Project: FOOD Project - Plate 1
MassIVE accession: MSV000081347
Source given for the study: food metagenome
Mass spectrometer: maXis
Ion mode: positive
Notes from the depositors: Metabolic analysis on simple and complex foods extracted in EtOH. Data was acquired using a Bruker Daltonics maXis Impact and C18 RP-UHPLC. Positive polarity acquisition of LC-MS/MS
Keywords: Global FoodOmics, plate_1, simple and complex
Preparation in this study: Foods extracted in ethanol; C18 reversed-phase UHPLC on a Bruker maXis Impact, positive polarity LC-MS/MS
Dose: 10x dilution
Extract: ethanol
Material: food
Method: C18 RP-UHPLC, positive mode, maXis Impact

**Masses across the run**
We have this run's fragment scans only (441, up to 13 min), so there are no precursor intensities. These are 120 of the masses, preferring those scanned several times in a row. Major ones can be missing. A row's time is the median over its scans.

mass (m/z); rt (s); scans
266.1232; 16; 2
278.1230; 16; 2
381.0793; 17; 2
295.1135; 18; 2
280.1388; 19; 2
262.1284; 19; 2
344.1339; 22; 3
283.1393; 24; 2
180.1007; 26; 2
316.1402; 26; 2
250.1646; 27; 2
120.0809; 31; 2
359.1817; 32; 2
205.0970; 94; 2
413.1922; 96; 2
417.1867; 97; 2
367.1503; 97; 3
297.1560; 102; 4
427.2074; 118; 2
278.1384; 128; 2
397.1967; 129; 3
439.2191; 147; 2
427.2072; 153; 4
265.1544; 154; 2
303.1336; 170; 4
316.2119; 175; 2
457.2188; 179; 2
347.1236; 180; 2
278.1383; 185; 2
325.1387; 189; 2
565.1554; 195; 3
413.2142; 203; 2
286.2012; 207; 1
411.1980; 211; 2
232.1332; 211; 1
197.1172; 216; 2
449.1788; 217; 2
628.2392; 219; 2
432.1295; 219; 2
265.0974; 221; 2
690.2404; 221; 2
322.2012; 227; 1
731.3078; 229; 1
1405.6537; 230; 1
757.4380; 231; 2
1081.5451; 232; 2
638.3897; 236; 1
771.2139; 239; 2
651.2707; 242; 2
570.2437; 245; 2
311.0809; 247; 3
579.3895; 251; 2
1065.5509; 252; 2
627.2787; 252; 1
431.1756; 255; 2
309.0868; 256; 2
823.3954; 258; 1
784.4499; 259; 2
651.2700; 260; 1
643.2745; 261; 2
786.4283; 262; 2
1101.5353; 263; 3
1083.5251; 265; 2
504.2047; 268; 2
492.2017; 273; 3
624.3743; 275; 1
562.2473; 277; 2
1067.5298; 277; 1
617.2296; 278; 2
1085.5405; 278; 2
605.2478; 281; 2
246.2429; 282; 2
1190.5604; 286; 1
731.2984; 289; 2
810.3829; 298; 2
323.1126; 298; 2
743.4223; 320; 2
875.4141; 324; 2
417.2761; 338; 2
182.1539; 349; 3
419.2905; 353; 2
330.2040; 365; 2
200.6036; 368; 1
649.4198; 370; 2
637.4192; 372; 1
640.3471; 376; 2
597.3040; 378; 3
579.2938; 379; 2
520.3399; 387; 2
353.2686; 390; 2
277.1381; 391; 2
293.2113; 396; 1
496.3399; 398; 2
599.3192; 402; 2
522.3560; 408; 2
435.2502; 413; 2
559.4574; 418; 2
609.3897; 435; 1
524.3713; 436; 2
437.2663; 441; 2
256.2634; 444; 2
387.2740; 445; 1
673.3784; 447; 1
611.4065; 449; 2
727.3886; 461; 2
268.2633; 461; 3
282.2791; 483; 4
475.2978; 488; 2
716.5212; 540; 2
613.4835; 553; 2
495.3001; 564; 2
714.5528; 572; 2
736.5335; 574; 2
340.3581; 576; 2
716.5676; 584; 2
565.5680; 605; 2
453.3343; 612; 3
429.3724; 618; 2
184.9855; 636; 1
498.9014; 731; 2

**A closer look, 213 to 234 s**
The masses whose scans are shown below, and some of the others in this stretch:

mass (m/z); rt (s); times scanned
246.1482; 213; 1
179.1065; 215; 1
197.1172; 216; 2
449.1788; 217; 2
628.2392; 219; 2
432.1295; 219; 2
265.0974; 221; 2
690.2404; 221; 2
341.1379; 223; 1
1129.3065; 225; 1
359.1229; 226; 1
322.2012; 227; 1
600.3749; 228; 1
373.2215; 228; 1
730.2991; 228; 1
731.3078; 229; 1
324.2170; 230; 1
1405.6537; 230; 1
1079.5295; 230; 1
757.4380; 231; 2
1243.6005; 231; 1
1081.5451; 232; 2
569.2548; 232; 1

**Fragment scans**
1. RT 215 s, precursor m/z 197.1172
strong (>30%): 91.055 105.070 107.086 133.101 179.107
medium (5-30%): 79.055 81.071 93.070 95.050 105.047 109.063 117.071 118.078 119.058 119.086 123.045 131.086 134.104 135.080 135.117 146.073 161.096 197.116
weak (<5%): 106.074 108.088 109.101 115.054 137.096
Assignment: C11H16O3, seen as [M+H]+. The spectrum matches Loliolide, CC1(C)CC(O)CC2(C)OC(=O)C=C12 (MSI level 2). Compound class: Organoheterocyclic compounds / Benzofurans.
Fragment ions: 79.055 = C6H7+ (C5H10O3 lost); 91.055 = C7H7+ (C4H10O3 lost); 93.070 = C7H9+ (C4H8O3 lost); 95.050 = C6H7O+ (C5H10O2 lost); 105.070 = C8H9+ (C3H8O3 lost); 107.086 = C8H11+ (C3H6O3 lost); 109.101 = C8H13+ (C3H4O3 lost); 115.054 = C9H7+; 117.071 = C9H9+; 119.086 = C9H11+ (C2H6O3 lost); 123.045 = C7H7O2+ (C4H10O lost); 131.086 = C10H11+; 133.101 = C10H13+ (CH2O2 + H2O lost); 135.080 = C9H11O+ (C2H6O2 lost); 135.117 = C10H15+ (CH2O3 lost); 137.096 = C9H13O+ (C2H4O2 lost); 161.096 = C11H13O+ (2 H2O lost); 179.107 = C11H15O2+ (H2O lost); 197.116 = C11H17O3+ (precursor)

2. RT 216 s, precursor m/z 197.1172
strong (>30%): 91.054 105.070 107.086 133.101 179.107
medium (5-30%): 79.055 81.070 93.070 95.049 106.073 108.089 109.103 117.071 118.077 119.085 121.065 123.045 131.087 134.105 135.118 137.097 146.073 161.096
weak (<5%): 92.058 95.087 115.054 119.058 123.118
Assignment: C11H16O3, seen as [M+H]+. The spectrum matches Loliolide, OC1CC(C)(C)C2=CC(=O)OC2(C)C1 (MSI level 2). Belongs to Organoheterocyclic compounds > Benzofurans.
Fragment ions: 79.055 = C6H7+ (C5H10O3 lost); 81.070 = C6H9+ (C5H8O3 lost); 91.054 = C7H7+ (C4H10O3 lost); 93.070 = C7H9+ (C4H8O3 lost); 95.049 = C6H7O+ (C5H10O2 lost); 105.070 = C8H9+ (C3H8O3 lost); 107.086 = C8H11+ (C3H6O3 lost); 115.054 = C9H7+; 117.071 = C9H9+; 119.085 = C9H11+ (C2H6O3 lost); 121.065 = C8H9O+ (C3H8O2 lost); 123.045 = C7H7O2+ (C4H10O lost); 123.118 = C9H15+ (C2H2O3 lost); 131.087 = C10H11+; 133.101 = C10H13+ (CH2O2 + H2O lost); 135.118 = C10H15+ (CH2O3 lost); 161.096 = C11H13O+ (2 H2O lost); 179.107 = C11H15O2+ (H2O lost)

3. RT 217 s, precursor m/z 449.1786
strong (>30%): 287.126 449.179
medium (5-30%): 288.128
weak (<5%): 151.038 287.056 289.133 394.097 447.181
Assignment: C21H30NaO9+; most likely C21H30O9 as [M+Na]+. No structure assigned.
Fragment ions: 287.126 = C15H20NaO4+ (C6H10O5 lost); 449.179 = C21H30NaO9+ (precursor)

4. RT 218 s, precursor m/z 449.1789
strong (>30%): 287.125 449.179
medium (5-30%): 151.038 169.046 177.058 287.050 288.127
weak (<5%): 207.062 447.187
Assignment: C21H30NaO9+; most likely C21H30O9 as [M+Na]+. No structure assigned.
Fragment ions: 151.038 = C8H7O3+; 287.125 = C15H20NaO4+ (C6H10O5 lost); 449.179 = C21H30NaO9+ (precursor)

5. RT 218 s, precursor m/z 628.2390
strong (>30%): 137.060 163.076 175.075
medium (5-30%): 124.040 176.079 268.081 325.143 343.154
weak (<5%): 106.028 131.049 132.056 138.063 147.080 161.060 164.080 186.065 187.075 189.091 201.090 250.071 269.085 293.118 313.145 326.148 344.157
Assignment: C32H38NO12+; most likely C32H37NO12 as [M+H]+. No structure assigned.
Fragment ions: 124.040 = C6H6NO2+; 137.060 = C8H9O2+; 163.076 = C10H11O2+; 175.075 = C11H11O2+; 250.071 = C12H12NO5+; 268.081 = C12H14NO6+; 325.143 = C20H21O4+; 343.154 = C20H23O5+

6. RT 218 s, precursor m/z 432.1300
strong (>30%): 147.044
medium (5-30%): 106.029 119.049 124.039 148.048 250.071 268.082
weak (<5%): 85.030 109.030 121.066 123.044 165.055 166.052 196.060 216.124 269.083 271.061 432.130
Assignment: C21H22NO9+; most likely C21H21NO9 as [M+H]+. No structure assigned.
Ranked candidates for C21H21NO9 [M+H]+: 15% O=C(C=Cc1ccc(O)cc1)OC1OC(COC(=O)c2cccnc2)C(O)C(O)C1O (in silico); 4% O=C(C=Cc1ccc(O)cc1)OCC1OC(OC(=O)c2cccnc2)C(O)C(O)C1O (in silico); 81% other
Fragment ions: 106.029 = C6H4NO+; 119.049 = C8H7O+; 123.044 = C7H7O2+; 124.039 = C6H6NO2+; 147.044 = C9H7O2+; 250.071 = C12H12NO5+ (C9H10O4 lost); 268.082 = C12H14NO6+ (C9H8O3 lost); 432.130 = C21H22NO9+ (precursor)

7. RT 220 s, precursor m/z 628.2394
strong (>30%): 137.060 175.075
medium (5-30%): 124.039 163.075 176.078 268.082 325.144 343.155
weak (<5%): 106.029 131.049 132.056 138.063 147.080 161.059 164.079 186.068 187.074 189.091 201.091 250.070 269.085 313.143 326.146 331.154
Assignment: Ion formula C32H38NO12+; adduct and structure open.
Fragment ions: 124.039 = C6H6NO2+; 137.060 = C8H9O2+; 163.075 = C10H11O2+; 175.075 = C11H11O2+; 268.082 = C12H14NO6+; 325.144 = C20H21O4+; 343.155 = C20H23O5+

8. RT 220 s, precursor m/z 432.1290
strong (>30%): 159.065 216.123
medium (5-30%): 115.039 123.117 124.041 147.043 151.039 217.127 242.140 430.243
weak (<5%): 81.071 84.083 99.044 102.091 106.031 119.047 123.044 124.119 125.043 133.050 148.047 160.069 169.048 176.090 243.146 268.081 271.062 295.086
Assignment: Ion formula C21H22NO9+; adduct and structure open. This scan alone may not settle the call.

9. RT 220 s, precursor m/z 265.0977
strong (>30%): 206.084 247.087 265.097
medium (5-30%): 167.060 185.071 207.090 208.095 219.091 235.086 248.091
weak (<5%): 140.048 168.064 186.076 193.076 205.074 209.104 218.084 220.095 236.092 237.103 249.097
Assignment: [M+H]+ of C16H12N2O2, probably Perlolyrine, OCc1ccc(-c2nccc3c2[nH]c2ccccc23)o1.
Ranked candidates for C16H12N2O2 [M+H]+: 74% Perlolyrine, OCc1ccc(-c2nccc3c2[nH]c2ccccc23)o1; 26% other
Fragment ions: 167.060 = C11H7N2+ from *c1nccc2c1[nH]c1ccccc12; 185.071 = C11H9N2O+ (C5H4O lost); 206.084 = C14H10N2+•; 219.091 = C15H11N2+ (CH2O2 lost); 247.087 = C16H11N2O+ (H2O lost); 265.097 = C16H13N2O2+ (precursor)

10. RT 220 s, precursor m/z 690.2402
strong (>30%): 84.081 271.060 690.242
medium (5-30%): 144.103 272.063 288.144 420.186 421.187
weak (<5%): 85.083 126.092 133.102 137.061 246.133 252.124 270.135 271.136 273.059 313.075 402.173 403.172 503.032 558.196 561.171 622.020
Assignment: Candidate ion formulas, none certain: C33H40NO15+ 0.53. Assuming C33H40NO15+: assigned product ions: 420.186 C18H30NO10+, 288.144 C13H22NO6+, 271.060 C15H11O5+, 270.135 C13H20NO5+.

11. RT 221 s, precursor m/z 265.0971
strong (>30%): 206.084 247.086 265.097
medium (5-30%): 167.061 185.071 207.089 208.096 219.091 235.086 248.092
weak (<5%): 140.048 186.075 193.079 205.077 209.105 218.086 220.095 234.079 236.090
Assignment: [M+H]+ of C16H12N2O2, probably Perlolyrine, OCc1ccc(-c2nccc3c2[nH]c2ccccc23)o1.
Ranked candidates for C16H12N2O2 [M+H]+: 74% Perlolyrine, OCc1ccc(-c2nccc3c2[nH]c2ccccc23)o1; 26% other
Fragment ions: 167.061 = C11H7N2+ from *c1nccc2c1[nH]c1ccccc12; 185.071 = C11H9N2O+ (C5H4O lost); 206.084 = C14H10N2+•; 219.091 = C15H11N2+ (CH2O2 lost); 235.086 = C15H11N2O+ (CH2O lost); 247.086 = C16H11N2O+ (H2O lost); 265.097 = C16H13N2O2+ (precursor)

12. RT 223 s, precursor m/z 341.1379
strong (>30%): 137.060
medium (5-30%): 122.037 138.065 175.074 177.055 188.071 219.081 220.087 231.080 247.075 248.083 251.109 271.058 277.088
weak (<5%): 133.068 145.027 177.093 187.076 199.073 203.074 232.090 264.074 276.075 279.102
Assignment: Best ion formula, uncertain: C20H21O5+. The call may need more than this one scan.
Fragment ions: 137.060 = C8H9O2+; 177.055 = C10H9O3+ (C10H12O2 lost); 187.076 = C12H11O2+ (C8H10O3 lost); 219.081 = C16H11O+ (C4H10O4 lost); 231.080 = C17H11O+; 247.075 = C17H11O2+; 279.102 = C18H15O3+ (C2H6O2 lost)

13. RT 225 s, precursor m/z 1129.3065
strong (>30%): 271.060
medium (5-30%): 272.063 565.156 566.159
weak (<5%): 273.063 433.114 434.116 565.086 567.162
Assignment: Ion formula C52H57O28+; adduct and structure open.
Ranked candidates for C26H28O14 [2M+H]+: 17% Apiin, O=c1cc(-c2ccc(O)cc2)oc2cc(OC3OC(CO)C(O)C(O)C3OC3OCC(O)(CO)C3O)cc(O)c12; 83% other
Fragment ions: 271.060 = C15H11O5+; 433.114 = C21H21O10+

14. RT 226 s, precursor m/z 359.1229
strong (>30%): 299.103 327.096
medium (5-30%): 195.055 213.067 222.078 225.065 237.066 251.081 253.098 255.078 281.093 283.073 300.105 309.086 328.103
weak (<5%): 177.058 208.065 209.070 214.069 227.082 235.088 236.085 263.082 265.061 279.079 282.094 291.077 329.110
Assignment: C18H19N2O6+; most likely C18H18N2O6 as [M+H]+. No structure assigned.

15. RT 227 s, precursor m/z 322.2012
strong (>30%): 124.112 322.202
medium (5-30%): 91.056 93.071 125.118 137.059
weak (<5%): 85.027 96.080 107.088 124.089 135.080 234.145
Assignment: C18H28NO4+; most likely C18H27NO4 as [M+H]+. No structure assigned.
Fragment ions: 93.071 = C7H9+; 124.112 = C8H14N+ (C10H14O4 lost); 137.059 = C8H9O2+ (C10H19NO2 lost); 322.202 = C18H28NO4+ (precursor)

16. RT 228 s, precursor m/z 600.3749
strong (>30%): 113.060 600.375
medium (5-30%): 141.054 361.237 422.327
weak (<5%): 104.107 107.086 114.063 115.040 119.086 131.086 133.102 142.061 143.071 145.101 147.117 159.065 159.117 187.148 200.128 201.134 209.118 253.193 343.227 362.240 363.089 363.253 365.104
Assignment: Low-mass fragments fit 145.101 C11H13+, 133.102 C10H13+, 113.060 C6H9O2+, 107.086 C8H11+, 104.107 C5H14NO+.

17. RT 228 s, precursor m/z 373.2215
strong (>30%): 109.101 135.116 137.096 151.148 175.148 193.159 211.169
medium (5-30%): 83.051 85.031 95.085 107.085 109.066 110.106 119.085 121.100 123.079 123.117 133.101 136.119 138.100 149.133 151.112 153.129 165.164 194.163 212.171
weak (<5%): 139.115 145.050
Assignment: C19H33O7+; most likely C19H32O7 as [M+H]+. No structure assigned. Class: Fatty Acyls.
Ranked candidates for C19H32O7 [M+H]+: 12% CC1=CC(=O)CC(C)(C)C1CCC(C)OC1OC(CO)C(O)C(O)C1O; 88% other
Fragment ions: 95.085 = C7H11+; 107.085 = C8H11+; 109.066 = C7H9O+; 109.101 = C8H13+; 123.117 = C9H15+; 133.101 = C10H13+; 135.116 = C10H15+; 137.096 = C9H13O+; 145.050 = C6H9O4+; 149.133 = C11H17+; 151.112 = C10H15O+; 151.148 = C11H19+; 165.164 = C12H21+; 175.148 = C13H19+ (C6H14O7 lost); 193.159 = C13H21O+ (C6H12O6 lost); 211.169 = C13H23O2+ (C6H10O5 lost)

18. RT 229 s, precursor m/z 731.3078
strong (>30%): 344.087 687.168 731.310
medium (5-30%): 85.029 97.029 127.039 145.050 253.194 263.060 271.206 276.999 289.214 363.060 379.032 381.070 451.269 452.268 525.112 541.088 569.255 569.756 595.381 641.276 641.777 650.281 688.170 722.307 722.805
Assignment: Precursor loses C6H10O5 to 569.255. Low-mass fragments fit 127.039 C6H7O3+, 97.029 C5H5O2+.

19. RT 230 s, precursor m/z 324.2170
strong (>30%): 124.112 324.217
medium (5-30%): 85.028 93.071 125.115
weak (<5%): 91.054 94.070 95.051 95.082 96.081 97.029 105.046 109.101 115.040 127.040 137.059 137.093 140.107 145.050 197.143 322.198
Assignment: C18H30NO4+; most likely C18H29NO4 as [M+H]+. No structure assigned.
Ranked candidates for C18H29NO4 [M+H]+: 24% CN1C2CCC1CC(OC(=O)C1C(O)C(O)C3CC1C3(C)C)C2; 76% other
Fragment ions: 85.028 = C4H5O2+; 93.071 = C7H9+; 124.112 = C8H14N+; 140.107 = C8H14NO+ (C10H16O3 lost); 145.050 = C6H9O4+ (C12H21N lost); 324.217 = C18H30NO4+ (precursor)

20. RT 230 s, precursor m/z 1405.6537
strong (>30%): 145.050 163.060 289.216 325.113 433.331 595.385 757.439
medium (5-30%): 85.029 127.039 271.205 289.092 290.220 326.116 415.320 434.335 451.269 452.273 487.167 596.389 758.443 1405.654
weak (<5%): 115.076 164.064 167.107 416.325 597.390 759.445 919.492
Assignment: Low-mass fragments fit 145.050 C6H9O4+, 127.039 C6H7O3+.

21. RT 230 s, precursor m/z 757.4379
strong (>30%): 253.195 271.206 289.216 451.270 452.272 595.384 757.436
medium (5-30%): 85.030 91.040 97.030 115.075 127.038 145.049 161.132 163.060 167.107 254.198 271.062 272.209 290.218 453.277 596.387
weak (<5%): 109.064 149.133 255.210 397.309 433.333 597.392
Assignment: [M+H]+ of C39H64O14; a weak lead is CC1CCC2(OC1)OC1CC3C4CC(OC5OC(CO)C(OC6OC(CO)C(O)C(O)C6O)C(O)C5O)C5CC(O)CCC5(C)C4CCC3(C)C1C2C or something close to it. Class: Steroids and steroid derivatives.
Fragment ions: 109.064 = C7H9O+; 115.075 = C6H11O2+; 127.038 = C6H7O3+; 145.049 = C6H9O4+; 149.133 = C11H17+; 161.132 = C12H17+; 163.060 = C6H11O5+; 167.107 = C10H15O2+; 253.195 = C19H25+; 271.206 = C19H27O+; 289.216 = C19H29O2+; 397.309 = C27H41O2+; 433.333 = C27H45O4+; 451.270 = C25H39O7+; 595.384 = C33H55O9+ (C6H10O5 lost); 757.436 = C39H65O14+ (precursor)

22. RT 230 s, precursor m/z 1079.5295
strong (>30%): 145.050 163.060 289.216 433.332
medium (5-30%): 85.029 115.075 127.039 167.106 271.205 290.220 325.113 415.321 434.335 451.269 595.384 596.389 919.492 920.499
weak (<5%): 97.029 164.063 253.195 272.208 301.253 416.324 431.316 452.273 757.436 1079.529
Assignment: Ion formula C51H83O24+; adduct and structure open. Class: Steroids and steroid derivatives.
Ranked candidates for C51H84O25 [M+H-H2O]+: 15% C=C(CCC1(O)OC2CC3C4CCC5CC(OC6OC(CO)C(OC7OC(CO)C(O)C(O)C7OC7OC(CO)C(O)C(O)C7O)C(O)C6O)C(O)CC5(C)C4CCC3(C)C2C1C)COC1OC(CO)C(O)C(O)C1O; 6% C=C(CCC1(O)OC2CC3C4CCC5CC(OC6OC(CO)C(OC7OC(CO)C(O)C(O)C7OC7OC(CO)C(O)C(O)C7O)C(O)C6O)CCC5(C)C4CC(O)C3(C)C2C1C)COC1OC(CO)C(O)C(O)C1O; 79% other
Fragment ions: 85.029 = C4H5O2+; 115.075 = C6H11O2+; 127.039 = C6H7O3+; 145.050 = C6H9O4+; 163.060 = C6H11O5+; 167.106 = C10H15O2+; 271.205 = C19H27O+; 289.216 = C19H29O2+; 325.113 = C12H21O10+; 415.321 = C27H43O3+; 433.332 = C27H45O4+; 451.269 = C25H39O7+; 595.384 = C33H55O9+; 919.492 = C45H75O19+ (C6H8O5 lost); 1079.529 = C51H83O24+ (precursor)

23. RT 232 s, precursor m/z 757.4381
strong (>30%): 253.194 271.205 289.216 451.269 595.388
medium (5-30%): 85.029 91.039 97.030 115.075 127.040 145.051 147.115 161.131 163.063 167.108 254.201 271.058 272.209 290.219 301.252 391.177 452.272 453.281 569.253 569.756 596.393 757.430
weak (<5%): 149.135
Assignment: Low-mass fragments fit 145.051 C7H5N4+, 127.040 C6H7O3+, 91.039 C3H7O3+, 85.029 C4H5O2+.

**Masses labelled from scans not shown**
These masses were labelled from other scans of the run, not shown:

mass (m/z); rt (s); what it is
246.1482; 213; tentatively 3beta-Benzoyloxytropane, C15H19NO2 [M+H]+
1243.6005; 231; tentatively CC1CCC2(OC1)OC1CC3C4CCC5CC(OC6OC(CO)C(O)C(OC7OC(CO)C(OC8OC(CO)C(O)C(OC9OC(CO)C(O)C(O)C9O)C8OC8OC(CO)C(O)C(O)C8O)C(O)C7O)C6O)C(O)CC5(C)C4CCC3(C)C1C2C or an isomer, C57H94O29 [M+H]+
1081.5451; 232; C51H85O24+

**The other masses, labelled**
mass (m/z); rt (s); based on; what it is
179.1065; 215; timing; probably [M+H-H2O]+ of the molecule that gives 197.1172 (putatively Loliolide)
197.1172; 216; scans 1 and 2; putatively Loliolide, C11H16O3 [M+H]+
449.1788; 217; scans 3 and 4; probably C21H30O9 [M+Na]+
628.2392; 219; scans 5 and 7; probably C32H37NO12 [M+H]+
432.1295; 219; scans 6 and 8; probably C21H21NO9 [M+H]+
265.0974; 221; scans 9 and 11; likely Perlolyrine, C16H12N2O2 [M+H]+
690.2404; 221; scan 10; unassigned
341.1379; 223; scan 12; tentatively C20H21O5+
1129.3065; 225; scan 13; C52H57O28+
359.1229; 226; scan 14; probably C18H18N2O6 [M+H]+
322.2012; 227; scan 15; probably C18H27NO4 [M+H]+
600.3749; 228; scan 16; unassigned
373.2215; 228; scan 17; probably C19H32O7 [M+H]+
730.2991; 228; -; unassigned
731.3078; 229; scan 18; unassigned
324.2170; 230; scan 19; probably C18H29NO4 [M+H]+
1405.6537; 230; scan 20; unassigned
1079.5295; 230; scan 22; C51H83O24+
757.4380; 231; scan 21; tentatively CC1CCC2(OC1)OC1CC3C4CC(OC5OC(CO)C(OC6OC(CO)C(O)C(O)C6O)C(O)C5O)C5CC(O)CCC5(C)C4CCC3(C)C1C2C or an isomer, C39H64O14 [M+H]+
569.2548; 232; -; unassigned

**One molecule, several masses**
- At 216 s, 2 masses probably come from one molecule, putatively Loliolide (C11H16O3): 197.1172 [M+H]+ and 179.1065 [M+H-H2O]+.